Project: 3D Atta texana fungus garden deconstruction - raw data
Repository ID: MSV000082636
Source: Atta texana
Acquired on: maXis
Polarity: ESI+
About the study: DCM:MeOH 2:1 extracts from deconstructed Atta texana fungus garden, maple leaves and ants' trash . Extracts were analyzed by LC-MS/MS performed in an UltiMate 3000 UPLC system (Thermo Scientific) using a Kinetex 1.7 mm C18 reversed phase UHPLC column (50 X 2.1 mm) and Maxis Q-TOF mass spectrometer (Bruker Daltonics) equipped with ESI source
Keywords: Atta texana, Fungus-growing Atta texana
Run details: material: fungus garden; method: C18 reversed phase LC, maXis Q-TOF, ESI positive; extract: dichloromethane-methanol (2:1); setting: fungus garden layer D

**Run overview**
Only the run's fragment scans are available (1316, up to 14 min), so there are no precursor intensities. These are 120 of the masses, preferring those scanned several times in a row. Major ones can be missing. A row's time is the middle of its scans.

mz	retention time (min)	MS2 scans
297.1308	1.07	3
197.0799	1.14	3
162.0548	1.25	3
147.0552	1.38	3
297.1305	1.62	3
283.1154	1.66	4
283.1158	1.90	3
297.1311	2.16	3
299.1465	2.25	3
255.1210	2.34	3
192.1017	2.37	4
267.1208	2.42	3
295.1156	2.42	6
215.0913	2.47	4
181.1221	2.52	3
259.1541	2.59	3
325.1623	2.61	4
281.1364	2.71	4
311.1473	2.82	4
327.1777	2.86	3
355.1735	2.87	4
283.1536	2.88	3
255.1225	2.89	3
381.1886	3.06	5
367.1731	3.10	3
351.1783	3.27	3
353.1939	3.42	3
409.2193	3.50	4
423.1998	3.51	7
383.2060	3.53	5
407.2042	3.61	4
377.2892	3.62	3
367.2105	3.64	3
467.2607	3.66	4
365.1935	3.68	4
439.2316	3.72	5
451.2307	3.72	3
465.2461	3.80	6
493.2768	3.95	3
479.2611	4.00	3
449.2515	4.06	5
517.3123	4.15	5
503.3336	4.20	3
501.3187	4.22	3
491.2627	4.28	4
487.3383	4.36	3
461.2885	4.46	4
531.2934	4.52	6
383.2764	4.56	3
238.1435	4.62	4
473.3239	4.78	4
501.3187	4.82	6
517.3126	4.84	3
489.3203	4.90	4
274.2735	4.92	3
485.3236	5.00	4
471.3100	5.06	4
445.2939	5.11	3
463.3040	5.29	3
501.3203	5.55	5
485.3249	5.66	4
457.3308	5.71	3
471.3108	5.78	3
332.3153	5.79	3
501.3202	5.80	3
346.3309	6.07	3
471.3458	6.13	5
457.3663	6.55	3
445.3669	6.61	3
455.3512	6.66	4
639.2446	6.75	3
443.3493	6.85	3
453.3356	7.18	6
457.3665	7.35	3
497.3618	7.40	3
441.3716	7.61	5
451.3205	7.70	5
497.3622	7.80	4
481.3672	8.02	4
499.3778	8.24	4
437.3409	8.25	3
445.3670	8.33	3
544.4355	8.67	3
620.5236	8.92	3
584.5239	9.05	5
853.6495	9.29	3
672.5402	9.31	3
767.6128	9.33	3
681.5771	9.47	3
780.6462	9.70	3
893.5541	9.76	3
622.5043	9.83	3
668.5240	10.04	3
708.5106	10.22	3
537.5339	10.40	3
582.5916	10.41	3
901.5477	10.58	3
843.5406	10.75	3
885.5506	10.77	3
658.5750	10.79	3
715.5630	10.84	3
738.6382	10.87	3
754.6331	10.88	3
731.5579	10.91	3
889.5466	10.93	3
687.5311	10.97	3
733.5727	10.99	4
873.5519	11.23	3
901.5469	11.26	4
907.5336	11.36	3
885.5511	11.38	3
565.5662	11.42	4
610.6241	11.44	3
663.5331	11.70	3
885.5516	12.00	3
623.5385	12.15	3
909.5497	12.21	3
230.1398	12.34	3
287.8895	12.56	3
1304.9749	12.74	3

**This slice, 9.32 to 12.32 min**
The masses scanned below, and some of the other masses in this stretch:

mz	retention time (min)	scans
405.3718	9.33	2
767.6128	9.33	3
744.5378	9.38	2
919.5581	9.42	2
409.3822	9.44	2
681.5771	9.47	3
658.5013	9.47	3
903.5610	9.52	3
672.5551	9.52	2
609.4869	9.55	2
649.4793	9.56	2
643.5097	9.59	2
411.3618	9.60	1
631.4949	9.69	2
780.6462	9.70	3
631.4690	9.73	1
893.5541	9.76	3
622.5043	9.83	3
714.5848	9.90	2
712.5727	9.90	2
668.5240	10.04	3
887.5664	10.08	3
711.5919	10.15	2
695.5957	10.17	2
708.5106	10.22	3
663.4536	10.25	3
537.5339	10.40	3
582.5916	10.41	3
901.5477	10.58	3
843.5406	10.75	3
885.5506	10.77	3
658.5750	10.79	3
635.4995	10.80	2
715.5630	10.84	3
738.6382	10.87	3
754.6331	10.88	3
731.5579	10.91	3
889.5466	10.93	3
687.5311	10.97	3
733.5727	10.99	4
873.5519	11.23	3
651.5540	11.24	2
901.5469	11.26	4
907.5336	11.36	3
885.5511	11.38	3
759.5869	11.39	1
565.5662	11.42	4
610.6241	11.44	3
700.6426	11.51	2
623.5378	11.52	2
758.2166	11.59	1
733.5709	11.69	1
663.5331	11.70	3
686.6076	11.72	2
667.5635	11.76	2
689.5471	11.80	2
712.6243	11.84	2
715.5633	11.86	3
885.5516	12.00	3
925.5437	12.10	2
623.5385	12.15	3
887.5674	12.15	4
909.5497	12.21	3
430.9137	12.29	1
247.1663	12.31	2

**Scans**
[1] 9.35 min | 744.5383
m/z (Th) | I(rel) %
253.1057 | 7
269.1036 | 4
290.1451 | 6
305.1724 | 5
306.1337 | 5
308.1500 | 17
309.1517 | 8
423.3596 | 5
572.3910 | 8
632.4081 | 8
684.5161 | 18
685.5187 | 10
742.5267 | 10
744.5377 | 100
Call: Neutral losses: C2H4O2 to 684.5161.

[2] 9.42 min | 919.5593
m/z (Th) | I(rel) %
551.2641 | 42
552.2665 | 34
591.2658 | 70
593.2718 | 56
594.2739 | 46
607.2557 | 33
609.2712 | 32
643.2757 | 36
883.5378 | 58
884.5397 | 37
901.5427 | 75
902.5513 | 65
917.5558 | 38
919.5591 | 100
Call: Ion C55H75N4O8+, likely [M+H]+ of C55H74N4O8; structure open. A better scan would help confirm this.
Peaks:
  552.2665 C39H36O3+•
  593.2718 C32H39N3O8+•
  594.2739 C36H38N2O6+•
  607.2557 C35H35N4O6+
  609.2712 C35H37N4O6+
  643.2757 C35H39N4O8+
  883.5378 C55H71N4O6+ (2 H2O lost)
  884.5397 C55H72N4O6+•
  901.5427 C55H73N4O7+ (H2O lost)
  902.5513 C55H74N4O7+•

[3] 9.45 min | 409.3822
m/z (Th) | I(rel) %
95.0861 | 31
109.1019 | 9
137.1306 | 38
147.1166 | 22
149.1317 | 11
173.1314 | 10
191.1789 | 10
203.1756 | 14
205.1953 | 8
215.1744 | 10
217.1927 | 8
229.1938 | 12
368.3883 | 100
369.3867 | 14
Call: Composition C30H49+; not identified further. Some main peaks are unassigned, so the spectrum may be mixed.

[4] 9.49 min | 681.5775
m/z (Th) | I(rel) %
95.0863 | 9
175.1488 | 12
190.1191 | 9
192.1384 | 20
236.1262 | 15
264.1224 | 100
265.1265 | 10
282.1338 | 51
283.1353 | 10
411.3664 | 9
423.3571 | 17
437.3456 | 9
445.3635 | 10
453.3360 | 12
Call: Low-mass fragments fit 95.0863 C7H11+.

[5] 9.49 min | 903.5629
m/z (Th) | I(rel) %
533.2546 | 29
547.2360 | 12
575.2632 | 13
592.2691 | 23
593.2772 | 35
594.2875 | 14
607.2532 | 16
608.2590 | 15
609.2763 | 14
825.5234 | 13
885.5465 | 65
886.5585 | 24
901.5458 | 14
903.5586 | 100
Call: Ion C55H75N4O7+, likely [M+H]+ of C55H74N4O7; structure open. Likely class: Tetrapyrroles and derivatives.
Peaks:
  547.2360 C33H31N4O4+
  575.2632 C35H35N4O4+
  592.2691 C37H38NO6+
  593.2772 C35H37N4O5+
  594.2875 C37H40NO6+
  607.2532 C35H35N4O6+
  825.5234 C54H69N2O5+ (CH6N2O2 lost)
  886.5585 C55H74N4O6+•
  903.5586 precursor

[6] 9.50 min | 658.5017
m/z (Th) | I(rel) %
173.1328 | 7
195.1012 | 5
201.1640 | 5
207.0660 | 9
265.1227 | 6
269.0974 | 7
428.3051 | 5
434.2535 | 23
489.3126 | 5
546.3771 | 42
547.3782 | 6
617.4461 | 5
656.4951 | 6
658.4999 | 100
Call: Low-mass fragments fit 173.1328 C13H17+.

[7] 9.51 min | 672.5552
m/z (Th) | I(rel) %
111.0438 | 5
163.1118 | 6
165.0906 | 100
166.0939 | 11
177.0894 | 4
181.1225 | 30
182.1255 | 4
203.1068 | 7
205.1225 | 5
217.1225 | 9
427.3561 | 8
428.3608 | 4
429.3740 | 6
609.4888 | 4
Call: Tentative composition C42H74NO5+. A better scan would help confirm this.
Peaks:
  111.0438 C6H7O2+
  163.1118 C11H15O+
  165.0906 C10H13O2+
  181.1225 C11H17O2+
  203.1068 C13H15O2+
  205.1225 C13H17O2+
  217.1225 C14H17O2+
  427.3561 C29H47O2+
  429.3740 C29H49O2+

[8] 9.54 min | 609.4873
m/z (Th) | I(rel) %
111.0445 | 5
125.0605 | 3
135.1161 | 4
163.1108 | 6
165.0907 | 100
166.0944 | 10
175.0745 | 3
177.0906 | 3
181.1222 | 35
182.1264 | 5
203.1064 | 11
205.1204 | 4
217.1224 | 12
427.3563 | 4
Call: Composition C40H65O4+; not identified further.
Peaks:
  111.0445 C6H7O2+
  163.1108 C11H15O+
  165.0907 C10H13O2+
  181.1222 C11H17O2+
  203.1064 C13H15O2+
  217.1224 C14H17O2+

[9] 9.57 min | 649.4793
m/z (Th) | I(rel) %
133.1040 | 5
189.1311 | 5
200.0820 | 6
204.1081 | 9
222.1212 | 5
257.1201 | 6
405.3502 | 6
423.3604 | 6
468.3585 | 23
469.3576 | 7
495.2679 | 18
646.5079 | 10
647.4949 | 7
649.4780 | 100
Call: Tentative composition C40H66NaO5+. This ion alone may not settle the call.

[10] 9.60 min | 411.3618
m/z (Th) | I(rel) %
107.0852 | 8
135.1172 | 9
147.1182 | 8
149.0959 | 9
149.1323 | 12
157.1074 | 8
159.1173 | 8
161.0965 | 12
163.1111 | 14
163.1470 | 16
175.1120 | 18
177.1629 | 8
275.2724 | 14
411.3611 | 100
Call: Composition C29H47O+; not identified further. Likely class: Steroids and steroid derivatives.
Ranked candidates for C29H46O [M+H]+:
  CC=C(CCC(C)C1CCC2C3CC=C4CC(=O)CCC4(C)C3CCC12C)C(C)C, p=0.19
  Stigmasta-4,6-dien-3-one, CCC(CCC(C)C1CCC2C3C=CC4=CC(=O)CCC4(C)C3CCC12C)C(C)C, p=0.15
  CCC(C=CC(C)C1CCC2C3CC=C4CC(=O)CCC4(C)C3CCC12C)C(C)C, p=0.03
  something else, p=0.63
Peaks:
  107.0852 C8H11+
  149.0959 C10H13O+
  149.1323 C11H17+
  159.1173 C12H15+
  161.0965 C11H13O+
  163.1111 C11H15O+
  163.1470 C12H19+
  175.1120 C12H15O+
  177.1629 C13H21+
  275.2724 C20H35+ (C9H12O lost)
  411.3611 precursor

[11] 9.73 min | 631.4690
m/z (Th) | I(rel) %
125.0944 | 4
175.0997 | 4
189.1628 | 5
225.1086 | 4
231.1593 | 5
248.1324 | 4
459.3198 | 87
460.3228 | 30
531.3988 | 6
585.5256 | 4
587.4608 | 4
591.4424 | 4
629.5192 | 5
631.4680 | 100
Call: Tentative composition C40H64NaO4+. A better scan would help confirm this.

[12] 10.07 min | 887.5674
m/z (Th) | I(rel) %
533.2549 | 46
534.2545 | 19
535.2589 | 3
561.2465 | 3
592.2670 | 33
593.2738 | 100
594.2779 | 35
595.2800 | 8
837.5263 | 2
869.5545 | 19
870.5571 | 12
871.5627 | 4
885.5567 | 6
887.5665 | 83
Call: Ion C55H75N4O6+, likely [M+H]+ of C55H74N4O6; structure open. Likely class: Tetrapyrroles and derivatives.
Peaks:
  533.2549 C33H33N4O3+
  592.2670 C37H38NO6+
  593.2738 C35H37N4O5+
  869.5545 C55H73N4O5+ (H2O lost)
  887.5665 precursor

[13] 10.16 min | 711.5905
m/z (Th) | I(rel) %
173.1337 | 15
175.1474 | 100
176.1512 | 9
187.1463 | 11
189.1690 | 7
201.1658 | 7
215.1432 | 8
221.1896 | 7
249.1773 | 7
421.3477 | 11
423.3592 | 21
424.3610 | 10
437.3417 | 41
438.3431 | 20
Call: Composition C46H79O5+; not identified further.
Peaks:
  175.1474 C13H19+
  215.1432 C15H19O+
  221.1896 C15H25O+
  421.3477 C30H45O+
  437.3417 C30H45O2+

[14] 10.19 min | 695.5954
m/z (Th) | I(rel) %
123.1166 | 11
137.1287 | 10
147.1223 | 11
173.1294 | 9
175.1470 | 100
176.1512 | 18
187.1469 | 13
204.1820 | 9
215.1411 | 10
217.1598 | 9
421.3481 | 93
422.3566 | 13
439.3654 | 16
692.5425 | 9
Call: Composition C46H79O4+; not identified further.
Peaks:
  123.1166 C9H15+
  175.1470 C13H19+
  421.3481 C30H45O+

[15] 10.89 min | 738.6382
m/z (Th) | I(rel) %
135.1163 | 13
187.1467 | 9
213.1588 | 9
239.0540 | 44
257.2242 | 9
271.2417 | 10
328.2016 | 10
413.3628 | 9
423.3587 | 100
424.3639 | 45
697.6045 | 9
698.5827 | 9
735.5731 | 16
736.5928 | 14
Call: Tentative composition C48H84NO4+. This ion alone may not settle the call.

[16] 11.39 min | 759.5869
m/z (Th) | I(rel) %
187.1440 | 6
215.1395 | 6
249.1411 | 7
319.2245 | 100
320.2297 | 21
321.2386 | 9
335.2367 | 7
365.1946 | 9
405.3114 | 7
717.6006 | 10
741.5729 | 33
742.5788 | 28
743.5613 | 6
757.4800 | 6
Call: Ranked ion formulas (unconfirmed): C43H80N2NaO7+, score 0.46.

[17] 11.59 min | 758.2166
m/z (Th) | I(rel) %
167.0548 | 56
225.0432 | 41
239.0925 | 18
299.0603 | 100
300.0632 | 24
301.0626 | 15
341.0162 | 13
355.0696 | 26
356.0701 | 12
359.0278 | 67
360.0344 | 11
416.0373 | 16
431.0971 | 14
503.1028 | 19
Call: Likely siloxane background ion.

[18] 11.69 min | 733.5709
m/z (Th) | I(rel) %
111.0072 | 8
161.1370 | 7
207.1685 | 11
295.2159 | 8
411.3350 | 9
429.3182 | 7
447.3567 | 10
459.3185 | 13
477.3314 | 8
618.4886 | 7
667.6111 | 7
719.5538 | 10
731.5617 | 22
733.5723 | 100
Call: Low-mass fragments fit 111.0072 C5H3O3+.

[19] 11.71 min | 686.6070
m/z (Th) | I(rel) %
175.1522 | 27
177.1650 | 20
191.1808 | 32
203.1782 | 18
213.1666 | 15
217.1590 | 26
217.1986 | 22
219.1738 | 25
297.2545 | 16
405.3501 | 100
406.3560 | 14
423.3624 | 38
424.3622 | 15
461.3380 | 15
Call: Composition C44H80NO4+; not identified further. A better scan would help confirm this. Some main peaks are unassigned, so the spectrum may be mixed.

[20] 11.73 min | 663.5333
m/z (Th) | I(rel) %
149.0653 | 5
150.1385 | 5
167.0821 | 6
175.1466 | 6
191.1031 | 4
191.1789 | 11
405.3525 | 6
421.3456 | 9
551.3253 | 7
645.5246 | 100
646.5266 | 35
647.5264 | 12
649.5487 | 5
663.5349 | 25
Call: Likely inorganic or metal-containing ion.

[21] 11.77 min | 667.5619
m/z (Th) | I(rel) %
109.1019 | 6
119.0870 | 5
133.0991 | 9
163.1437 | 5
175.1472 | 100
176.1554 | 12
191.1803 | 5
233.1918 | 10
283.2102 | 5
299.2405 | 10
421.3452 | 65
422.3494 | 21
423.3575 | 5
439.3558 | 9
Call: Tentative composition C44H75O4+.
Peaks:
  109.1019 C8H13+
  175.1472 C13H19+
  176.1554 C13H20+•
  191.1803 C14H23+
  421.3452 C30H45O+
  439.3558 C30H47O2+

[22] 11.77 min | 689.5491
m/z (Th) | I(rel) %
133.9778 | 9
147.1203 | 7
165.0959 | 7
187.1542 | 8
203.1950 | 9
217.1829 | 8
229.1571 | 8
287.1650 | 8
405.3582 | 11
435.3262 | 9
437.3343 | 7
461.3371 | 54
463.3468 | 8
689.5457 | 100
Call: Tentative composition C44H74NaO4+. This ion alone may not settle the call.

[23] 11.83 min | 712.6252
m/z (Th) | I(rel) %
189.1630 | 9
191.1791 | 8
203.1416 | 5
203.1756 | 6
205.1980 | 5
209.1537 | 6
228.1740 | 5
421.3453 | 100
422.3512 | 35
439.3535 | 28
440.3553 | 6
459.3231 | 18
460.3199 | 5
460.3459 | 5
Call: Tentative composition C46H82NO4+. A better scan would help confirm this. Some main peaks are unassigned, so the spectrum may be mixed.

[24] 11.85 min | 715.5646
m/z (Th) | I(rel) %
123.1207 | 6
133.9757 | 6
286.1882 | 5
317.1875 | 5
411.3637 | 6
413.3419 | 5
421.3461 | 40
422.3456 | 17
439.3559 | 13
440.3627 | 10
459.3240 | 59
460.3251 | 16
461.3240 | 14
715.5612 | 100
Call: Tentative composition C46H76NaO4+. This ion alone may not settle the call.
Peaks:
  317.1875 C21H26NaO+
  411.3637 C29H47O+
  413.3419 C28H45O2+
  421.3461 C30H45O+
  459.3240 C30H44NaO2+
  715.5612 precursor

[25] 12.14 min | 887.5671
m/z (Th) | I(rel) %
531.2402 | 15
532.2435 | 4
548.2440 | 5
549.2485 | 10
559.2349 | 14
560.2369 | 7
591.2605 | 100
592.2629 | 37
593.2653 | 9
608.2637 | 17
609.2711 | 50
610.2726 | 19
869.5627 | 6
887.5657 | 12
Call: Tentative composition C55H75N4O6+. This spectrum alone may not be enough to confirm it.
Ranked candidates for C55H74N4O6 [M+H]+:
  Bacteriochlorophyll B, CC=C1c2cc3[nH]c4c(c3C)C(=O)C(C(=O)OC)c4c3nc(cc4[nH]c(cc(n2)C1C)c(C(C)=O)c4C)C(C)C3CCC(=O)OCC=C(C)CCCC(C)CCCC(C)CCCC(C)C, p=0.12
  C=Cc1c2[nH]c(c1C)C=C1NC(=C3c4[nH]c(c(C)c4C(=O)C3C(=O)OC)C=c3[nH]c(c(C=O)c3CC)=C2)C(CCC(=O)OCC=C(C)CCCC(C)CCCC(C)CCCC(C)C)C1C, p=0.04
  something else, p=0.84
Peaks:
  531.2402 C33H31N4O3+
  548.2440 C35H34NO5+
  549.2485 C33H33N4O4+
  559.2349 C34H31N4O4+
  591.2605 C35H35N4O5+
  608.2637 C35H36N4O6+•
  609.2711 C35H37N4O6+
  887.5657 precursor

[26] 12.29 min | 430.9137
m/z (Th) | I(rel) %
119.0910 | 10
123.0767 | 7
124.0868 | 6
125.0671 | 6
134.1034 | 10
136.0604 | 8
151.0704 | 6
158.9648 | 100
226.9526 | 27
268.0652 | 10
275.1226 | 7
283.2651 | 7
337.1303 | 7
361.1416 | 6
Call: Likely salt cluster ion.

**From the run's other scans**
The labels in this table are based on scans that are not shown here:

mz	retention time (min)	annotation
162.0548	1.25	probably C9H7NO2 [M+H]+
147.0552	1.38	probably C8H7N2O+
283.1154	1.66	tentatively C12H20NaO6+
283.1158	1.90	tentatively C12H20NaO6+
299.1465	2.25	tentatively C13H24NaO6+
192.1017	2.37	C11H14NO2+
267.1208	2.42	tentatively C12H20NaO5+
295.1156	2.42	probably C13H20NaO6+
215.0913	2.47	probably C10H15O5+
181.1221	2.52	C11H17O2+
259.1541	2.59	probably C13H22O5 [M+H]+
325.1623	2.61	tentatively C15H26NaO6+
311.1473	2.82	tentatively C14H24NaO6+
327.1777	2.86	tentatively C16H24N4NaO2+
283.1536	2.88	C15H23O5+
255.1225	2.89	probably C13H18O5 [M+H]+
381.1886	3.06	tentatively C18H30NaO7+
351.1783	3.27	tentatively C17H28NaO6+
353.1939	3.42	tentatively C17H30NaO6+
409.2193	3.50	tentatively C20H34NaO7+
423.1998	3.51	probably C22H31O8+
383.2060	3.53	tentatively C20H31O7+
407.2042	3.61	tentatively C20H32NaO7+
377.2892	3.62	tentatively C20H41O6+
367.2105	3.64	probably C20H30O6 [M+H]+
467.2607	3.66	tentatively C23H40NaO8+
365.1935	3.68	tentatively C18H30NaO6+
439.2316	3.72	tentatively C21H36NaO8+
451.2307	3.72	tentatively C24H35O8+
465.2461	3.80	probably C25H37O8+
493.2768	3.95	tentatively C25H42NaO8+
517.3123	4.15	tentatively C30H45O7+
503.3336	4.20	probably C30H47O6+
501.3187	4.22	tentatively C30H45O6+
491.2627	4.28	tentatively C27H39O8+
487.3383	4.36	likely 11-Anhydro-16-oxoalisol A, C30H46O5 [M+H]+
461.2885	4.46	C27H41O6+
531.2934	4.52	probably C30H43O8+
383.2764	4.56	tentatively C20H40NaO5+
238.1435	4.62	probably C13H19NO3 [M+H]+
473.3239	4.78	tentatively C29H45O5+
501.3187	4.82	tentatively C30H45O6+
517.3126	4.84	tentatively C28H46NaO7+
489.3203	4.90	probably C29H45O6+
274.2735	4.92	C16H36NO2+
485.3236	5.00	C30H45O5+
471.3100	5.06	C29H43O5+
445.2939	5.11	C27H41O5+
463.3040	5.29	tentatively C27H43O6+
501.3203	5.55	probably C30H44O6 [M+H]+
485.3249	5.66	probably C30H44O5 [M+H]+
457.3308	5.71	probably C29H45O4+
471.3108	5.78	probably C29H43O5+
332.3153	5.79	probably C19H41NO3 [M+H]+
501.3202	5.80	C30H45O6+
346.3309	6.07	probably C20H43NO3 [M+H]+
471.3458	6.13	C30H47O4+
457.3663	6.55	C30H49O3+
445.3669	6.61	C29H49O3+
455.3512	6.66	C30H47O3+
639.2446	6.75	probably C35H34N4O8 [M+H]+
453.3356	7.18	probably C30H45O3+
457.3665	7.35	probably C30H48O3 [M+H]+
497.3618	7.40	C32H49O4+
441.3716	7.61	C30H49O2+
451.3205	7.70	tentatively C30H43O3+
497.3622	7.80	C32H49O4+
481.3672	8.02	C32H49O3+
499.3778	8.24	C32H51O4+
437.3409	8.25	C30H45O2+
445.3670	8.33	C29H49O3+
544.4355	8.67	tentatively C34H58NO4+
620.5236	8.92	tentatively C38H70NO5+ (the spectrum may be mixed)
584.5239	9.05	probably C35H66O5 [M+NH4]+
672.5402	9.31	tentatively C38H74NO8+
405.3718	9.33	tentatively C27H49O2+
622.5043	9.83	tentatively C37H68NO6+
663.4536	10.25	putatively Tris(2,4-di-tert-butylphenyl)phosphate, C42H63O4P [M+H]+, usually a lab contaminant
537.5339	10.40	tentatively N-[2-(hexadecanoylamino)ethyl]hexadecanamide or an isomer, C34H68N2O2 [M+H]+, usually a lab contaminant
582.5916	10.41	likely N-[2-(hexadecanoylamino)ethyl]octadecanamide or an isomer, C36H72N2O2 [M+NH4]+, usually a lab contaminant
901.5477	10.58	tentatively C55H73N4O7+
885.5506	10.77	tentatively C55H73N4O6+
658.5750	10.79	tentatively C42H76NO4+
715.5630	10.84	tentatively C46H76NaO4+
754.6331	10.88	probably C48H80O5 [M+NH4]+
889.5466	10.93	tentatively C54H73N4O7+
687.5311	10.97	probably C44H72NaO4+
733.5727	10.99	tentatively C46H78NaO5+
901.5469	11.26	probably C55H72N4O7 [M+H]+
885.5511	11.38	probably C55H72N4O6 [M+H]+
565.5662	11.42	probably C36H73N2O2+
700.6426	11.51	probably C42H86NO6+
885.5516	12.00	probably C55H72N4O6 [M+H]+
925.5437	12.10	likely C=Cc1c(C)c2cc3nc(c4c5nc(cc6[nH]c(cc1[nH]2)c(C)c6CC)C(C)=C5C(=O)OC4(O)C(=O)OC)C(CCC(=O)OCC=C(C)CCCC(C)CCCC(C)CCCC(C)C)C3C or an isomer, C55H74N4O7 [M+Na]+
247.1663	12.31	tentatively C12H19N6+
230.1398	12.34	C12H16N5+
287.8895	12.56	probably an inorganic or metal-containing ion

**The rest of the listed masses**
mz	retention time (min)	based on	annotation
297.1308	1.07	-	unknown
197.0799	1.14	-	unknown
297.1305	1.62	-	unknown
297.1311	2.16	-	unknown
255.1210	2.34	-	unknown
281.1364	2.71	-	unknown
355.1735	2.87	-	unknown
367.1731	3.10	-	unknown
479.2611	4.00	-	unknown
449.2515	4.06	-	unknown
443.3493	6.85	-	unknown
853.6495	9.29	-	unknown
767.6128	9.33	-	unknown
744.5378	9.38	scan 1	unknown
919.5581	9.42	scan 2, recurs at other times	probably C55H74N4O8 [M+H]+ (perhaps background, or a peak's tail)
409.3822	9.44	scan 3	probably C30H49+ (the spectrum may be mixed)
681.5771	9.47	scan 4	unknown
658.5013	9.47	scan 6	unknown
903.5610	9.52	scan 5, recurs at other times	probably C55H74N4O7 [M+H]+ (perhaps background, or a peak's tail)
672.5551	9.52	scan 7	tentatively C42H74NO5+
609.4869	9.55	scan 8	C40H65O4+
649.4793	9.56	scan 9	tentatively C40H66NaO5+
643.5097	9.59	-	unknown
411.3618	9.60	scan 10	C29H47O+
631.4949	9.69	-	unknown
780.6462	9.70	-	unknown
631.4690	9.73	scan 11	tentatively C40H64NaO4+
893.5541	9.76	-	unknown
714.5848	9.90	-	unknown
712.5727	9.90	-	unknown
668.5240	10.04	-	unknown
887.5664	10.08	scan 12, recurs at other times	probably C55H74N4O6 [M+H]+ (perhaps background, or a peak's tail)
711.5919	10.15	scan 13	C46H79O5+
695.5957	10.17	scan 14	C46H79O4+
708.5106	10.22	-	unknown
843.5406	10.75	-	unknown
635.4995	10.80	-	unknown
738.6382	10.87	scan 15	tentatively C48H84NO4+
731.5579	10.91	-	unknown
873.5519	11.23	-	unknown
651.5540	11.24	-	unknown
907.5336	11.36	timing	probably [M+Na]+ of the molecule that gives 885.5511 (C55H72N4O6)
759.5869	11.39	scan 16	unknown
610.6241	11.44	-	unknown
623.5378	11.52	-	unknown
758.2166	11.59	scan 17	probably a siloxane background ion
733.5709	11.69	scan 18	unknown
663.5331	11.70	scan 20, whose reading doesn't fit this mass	unknown
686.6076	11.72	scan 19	probably C44H80NO4+ (the spectrum may be mixed)
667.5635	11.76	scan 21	tentatively C44H75O4+
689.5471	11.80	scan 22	tentatively C44H74NaO4+
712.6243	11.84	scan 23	tentatively C46H82NO4+ (the spectrum may be mixed)
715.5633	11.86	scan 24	tentatively C46H76NaO4+
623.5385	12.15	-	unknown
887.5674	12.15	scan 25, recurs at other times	tentatively C55H75N4O6+ (perhaps background, or a peak's tail)
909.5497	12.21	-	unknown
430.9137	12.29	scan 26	probably a salt cluster ion
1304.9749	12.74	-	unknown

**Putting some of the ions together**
- At 11.38 min, 2 masses probably come from one molecule, C55H72N4O6: 885.5511 [M+H]+ and 907.5336 [M+Na]+.